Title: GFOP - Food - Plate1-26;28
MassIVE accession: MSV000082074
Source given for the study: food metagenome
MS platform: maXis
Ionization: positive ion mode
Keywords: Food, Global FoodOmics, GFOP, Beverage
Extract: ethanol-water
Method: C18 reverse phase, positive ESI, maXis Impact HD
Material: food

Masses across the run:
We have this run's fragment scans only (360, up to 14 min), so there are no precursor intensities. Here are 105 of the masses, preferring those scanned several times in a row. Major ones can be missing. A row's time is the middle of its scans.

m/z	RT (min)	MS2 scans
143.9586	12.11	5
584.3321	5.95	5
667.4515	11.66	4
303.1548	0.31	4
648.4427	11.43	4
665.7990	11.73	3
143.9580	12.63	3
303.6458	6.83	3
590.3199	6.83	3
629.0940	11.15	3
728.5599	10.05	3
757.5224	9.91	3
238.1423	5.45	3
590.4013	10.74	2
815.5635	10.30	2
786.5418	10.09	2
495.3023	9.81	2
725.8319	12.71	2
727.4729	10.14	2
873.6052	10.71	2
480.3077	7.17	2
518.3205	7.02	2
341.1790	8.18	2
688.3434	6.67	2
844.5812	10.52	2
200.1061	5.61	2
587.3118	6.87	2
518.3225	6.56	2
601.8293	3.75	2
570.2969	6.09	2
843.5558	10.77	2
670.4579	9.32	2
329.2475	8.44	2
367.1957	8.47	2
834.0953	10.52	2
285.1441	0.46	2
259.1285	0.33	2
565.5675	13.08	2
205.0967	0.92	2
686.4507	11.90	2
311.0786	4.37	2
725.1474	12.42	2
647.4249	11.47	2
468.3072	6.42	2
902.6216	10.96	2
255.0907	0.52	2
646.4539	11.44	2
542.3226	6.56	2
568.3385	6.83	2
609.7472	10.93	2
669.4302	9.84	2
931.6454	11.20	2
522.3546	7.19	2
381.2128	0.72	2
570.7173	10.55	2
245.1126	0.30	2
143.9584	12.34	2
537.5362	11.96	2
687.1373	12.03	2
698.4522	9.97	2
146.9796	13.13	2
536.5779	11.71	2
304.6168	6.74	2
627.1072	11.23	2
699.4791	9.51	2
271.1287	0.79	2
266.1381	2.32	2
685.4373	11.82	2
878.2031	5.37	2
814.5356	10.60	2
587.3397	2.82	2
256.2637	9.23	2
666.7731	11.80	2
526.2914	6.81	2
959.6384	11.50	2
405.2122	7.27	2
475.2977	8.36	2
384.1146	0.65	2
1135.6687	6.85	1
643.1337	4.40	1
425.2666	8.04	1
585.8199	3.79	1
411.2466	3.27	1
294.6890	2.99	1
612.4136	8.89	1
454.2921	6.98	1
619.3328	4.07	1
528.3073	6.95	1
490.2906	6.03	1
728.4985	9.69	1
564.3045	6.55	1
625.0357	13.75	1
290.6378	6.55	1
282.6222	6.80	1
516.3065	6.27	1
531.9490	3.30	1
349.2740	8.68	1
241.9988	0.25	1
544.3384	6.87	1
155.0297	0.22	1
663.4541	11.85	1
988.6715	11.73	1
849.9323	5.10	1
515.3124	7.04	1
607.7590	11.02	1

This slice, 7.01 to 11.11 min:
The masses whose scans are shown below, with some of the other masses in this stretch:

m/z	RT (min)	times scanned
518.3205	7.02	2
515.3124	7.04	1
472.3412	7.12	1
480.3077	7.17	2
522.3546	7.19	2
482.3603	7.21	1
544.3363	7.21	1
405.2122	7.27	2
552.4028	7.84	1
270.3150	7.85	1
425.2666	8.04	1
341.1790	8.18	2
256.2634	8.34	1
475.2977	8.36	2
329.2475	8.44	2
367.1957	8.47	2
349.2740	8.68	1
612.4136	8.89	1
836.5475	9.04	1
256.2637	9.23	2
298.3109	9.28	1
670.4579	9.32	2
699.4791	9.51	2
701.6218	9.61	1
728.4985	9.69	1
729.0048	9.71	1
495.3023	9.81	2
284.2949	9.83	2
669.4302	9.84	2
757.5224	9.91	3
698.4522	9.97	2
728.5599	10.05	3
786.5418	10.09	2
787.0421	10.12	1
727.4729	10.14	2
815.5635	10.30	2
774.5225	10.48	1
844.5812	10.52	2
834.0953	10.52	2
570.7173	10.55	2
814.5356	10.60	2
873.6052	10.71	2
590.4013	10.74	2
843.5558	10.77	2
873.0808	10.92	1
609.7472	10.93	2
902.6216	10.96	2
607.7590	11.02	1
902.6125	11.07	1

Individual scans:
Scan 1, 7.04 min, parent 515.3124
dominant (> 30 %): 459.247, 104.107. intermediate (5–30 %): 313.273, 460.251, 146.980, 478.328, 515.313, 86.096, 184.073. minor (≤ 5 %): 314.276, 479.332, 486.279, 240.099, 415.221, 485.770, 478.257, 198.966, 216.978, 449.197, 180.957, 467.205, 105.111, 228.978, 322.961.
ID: Fragments with one fitting formula: 104.107 C5H14NO+, 86.096 C5H12N+. Possible markers: 104.107 (choline). No formula scored well. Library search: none.

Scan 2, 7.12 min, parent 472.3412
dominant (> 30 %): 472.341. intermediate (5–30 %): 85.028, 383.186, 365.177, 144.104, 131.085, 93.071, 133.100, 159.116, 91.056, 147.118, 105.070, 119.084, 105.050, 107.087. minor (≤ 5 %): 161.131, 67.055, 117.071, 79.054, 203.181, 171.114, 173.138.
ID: The ion is C29H46NO4+. A better scan would help confirm this.

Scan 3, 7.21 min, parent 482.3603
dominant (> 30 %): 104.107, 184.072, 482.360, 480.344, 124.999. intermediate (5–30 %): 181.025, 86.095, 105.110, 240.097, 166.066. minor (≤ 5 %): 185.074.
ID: Likely the lipid LPC O-16:0 (C24H52NO6P, [M+H]+).
Peak assignments:
  86.095: C5H12N+
  104.107: C5H14NO+
  124.999: C2H6O4P+
  181.025: C5H10O5P+
  184.072: C5H15NO4P+
  482.360: C24H53NO6P+ (precursor)

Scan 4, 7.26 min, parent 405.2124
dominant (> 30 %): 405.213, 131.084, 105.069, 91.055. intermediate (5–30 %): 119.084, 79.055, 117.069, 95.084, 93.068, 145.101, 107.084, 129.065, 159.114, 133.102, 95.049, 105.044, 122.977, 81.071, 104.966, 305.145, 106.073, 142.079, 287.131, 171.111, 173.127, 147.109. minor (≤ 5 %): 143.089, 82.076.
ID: Fragments with one fitting formula: 145.101 C11H13+, 129.065 C5H9N2O2+, 119.084 C9H11+, 117.069 C9H9+, 105.069 C8H9+, 105.044 C6H5N2+, 95.084 C7H11+, 95.049 C6H7O+, 79.055 C6H7+. No formula scored well. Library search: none.

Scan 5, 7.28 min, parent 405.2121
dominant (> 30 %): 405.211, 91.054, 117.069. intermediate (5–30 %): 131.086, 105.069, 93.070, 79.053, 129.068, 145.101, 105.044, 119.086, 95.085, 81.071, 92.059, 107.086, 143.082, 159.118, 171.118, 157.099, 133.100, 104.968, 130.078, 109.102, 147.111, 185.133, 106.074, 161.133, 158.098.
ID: Fragments with one fitting formula: 145.101 C11H13+, 117.069 C9H9+, 107.086 C8H11+, 105.069 C8H9+, 105.044 C6H5N2+, 95.085 C7H11+, 93.070 C7H9+, 91.054 C7H7+, 79.053 C6H7+. Possible markers: 91.054 (benzyl or tropylium). No formula scored well. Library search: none.

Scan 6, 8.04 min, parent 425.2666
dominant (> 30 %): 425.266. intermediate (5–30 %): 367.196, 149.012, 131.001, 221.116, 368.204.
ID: Best ion formula, uncertain: C27H37O4+. A better scan would help confirm this.

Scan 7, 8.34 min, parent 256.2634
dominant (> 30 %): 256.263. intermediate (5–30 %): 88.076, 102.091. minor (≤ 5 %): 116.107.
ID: Likely Palmitamide, CCCCCCCCCCCCCCCC(N)=O or a close isomer (C16H33NO, [M+H]+). Class: Fatty Acyls.
Peak assignments:
  88.076: C4H10NO+
  102.091: C5H12NO+
  116.107: C6H14NO+
  256.263: C16H34NO+ (precursor)

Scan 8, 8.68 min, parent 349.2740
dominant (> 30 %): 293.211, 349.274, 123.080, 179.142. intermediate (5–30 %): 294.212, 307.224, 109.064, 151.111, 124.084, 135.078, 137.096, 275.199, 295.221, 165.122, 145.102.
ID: C22H37O3+; most likely C22H36O3 as [M+H]+. No structure assigned.
Possible structures for C22H36O3 [M+H]+ (probability):
  CCCC=Cc1oc(CCCCCCCCCCC(=O)O)c(C)c1C 0.31
  none of these 0.69
Peak assignments:
  109.064: C7H9O+
  123.080: C8H11O+
  137.096: C9H13O+
  151.111: C10H15O+
  179.142: C12H19O+
  275.199: C18H27O2+ (loss of C4H10O)
  293.211: C18H29O3+ (loss of C4H8)
  307.224: C19H31O3+ (loss of C3H6)
  349.274: C22H37O3+ (precursor)

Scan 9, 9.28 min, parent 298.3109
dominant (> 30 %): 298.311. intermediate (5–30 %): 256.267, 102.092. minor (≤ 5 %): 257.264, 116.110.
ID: Best ion formula, uncertain: C19H40NO+. A better scan would help confirm this.

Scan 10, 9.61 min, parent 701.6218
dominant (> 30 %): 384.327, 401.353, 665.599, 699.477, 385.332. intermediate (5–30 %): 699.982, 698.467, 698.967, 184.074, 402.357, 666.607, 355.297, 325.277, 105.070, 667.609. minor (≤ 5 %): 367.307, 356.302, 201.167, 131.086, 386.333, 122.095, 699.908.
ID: Losses from the precursor: 2 H2O to 665.599. Fragments with one fitting formula: 105.070 C8H9+. No formula scored well. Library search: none.

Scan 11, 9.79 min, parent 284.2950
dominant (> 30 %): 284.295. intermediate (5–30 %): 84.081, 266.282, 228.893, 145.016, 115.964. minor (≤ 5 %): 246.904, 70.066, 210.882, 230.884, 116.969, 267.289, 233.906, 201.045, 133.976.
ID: C18H38NO+; most likely C18H37NO as [M+H]+. No structure assigned.

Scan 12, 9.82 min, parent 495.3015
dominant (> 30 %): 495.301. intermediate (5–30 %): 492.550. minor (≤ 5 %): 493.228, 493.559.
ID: Best ion formula, uncertain: C29H45NaO3P+. This ion alone may not settle the call.

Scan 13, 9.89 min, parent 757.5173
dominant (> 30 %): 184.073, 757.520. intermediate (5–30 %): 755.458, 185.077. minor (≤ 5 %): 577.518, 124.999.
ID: Best ion formula, uncertain: C41H75NO9P+. What was isolated is the M+1 isotope of that ion.

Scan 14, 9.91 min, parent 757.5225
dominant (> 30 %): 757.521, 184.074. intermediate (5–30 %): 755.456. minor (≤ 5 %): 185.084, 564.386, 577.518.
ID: Best ion formula, uncertain: C41H75NO9P+. What was isolated is the M+1 isotope of that ion.

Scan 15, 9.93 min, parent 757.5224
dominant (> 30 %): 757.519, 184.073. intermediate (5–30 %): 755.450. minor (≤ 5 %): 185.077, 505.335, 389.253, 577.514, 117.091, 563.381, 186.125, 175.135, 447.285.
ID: Best ion formula, uncertain: C41H75NO9P+. What was isolated is the M+1 isotope of that ion.

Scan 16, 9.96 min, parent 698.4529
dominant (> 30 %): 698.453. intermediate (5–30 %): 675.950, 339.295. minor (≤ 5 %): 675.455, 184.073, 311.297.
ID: Best ion formula, uncertain: C41H65NO6P+. This ion alone may not settle the call.

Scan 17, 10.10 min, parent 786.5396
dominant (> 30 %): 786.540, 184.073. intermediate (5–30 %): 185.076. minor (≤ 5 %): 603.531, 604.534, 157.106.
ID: Best ion formula, uncertain: C46H77NO7P+. A better scan would help confirm this.
Peak assignments:
  184.073: C5H15NO4P+
  786.540: C46H77NO7P+ (precursor)

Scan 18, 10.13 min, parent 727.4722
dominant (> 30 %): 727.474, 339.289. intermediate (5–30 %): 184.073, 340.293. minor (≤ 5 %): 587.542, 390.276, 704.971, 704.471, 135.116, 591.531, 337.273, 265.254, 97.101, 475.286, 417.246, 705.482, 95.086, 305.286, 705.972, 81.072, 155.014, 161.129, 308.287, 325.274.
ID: Fragments with one fitting formula: 135.116 C10H15+, 97.101 C7H13+, 95.086 C7H11+. No formula scored well. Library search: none.

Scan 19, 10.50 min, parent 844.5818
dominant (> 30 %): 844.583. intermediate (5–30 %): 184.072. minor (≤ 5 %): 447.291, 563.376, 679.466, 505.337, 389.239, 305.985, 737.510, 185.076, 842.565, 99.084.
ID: The ion is C47H84NNaO8P+. This ion alone may not settle the call.

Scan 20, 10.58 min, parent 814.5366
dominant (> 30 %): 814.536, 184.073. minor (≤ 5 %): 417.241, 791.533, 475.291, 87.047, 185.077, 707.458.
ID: The ion is C47H77NO8P+. A better scan would help confirm this.
Peak assignments:
  184.073: C5H15NO4P+
  417.241: C28H33O3+
  814.536: C47H77NO8P+ (precursor)

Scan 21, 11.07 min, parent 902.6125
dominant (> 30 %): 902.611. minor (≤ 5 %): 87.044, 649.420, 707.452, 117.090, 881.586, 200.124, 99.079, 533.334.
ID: Best ion formula, uncertain: C48H89NO12P+. A better scan would help confirm this.

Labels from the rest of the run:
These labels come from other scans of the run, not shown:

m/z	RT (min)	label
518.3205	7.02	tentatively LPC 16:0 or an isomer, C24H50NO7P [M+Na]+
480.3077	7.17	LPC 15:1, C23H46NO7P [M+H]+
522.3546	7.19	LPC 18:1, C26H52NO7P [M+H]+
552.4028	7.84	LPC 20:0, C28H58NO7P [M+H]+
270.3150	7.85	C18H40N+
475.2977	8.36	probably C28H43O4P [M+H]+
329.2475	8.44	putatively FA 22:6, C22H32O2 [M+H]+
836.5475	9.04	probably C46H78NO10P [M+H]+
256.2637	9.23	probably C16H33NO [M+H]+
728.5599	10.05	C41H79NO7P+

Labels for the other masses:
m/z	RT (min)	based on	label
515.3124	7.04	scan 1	unknown
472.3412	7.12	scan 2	probably C29H46NO4+
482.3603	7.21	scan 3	likely LPC O-16:0, C24H52NO6P [M+H]+
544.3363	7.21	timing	probably [M+Na]+ of the molecule that gives 522.3546 (LPC 18:1)
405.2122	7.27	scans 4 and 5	unknown
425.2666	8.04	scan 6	tentatively C27H37O4+
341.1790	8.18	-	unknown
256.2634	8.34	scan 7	likely Palmitamide or an isomer, C16H33NO [M+H]+, usually a lab contaminant
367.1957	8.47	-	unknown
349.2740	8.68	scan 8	probably C22H36O3 [M+H]+
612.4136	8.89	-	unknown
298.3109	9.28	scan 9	tentatively C19H40NO+
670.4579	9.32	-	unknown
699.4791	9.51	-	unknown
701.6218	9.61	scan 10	unknown
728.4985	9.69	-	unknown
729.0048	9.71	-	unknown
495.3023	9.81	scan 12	tentatively C29H45NaO3P+
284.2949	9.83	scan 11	probably C18H37NO [M+H]+
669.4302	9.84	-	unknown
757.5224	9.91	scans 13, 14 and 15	perhaps an isotope peak of C41H75NO9P+
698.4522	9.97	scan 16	tentatively C41H65NO6P+
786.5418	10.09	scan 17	tentatively C46H77NO7P+
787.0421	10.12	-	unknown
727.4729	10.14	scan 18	unknown
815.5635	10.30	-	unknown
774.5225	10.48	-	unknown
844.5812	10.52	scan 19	probably C47H84NNaO8P+
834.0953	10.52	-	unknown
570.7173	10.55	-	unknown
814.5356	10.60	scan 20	probably C47H77NO8P+
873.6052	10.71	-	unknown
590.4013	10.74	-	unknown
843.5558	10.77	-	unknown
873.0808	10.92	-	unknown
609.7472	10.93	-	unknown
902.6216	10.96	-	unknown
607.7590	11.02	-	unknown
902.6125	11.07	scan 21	tentatively C48H89NO12P+

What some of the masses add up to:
- At 7.19 min, 2 masses probably come from one molecule, LPC 18:1 (C26H52NO7P): 522.3546 [M+H]+ and 544.3363 [M+Na]+.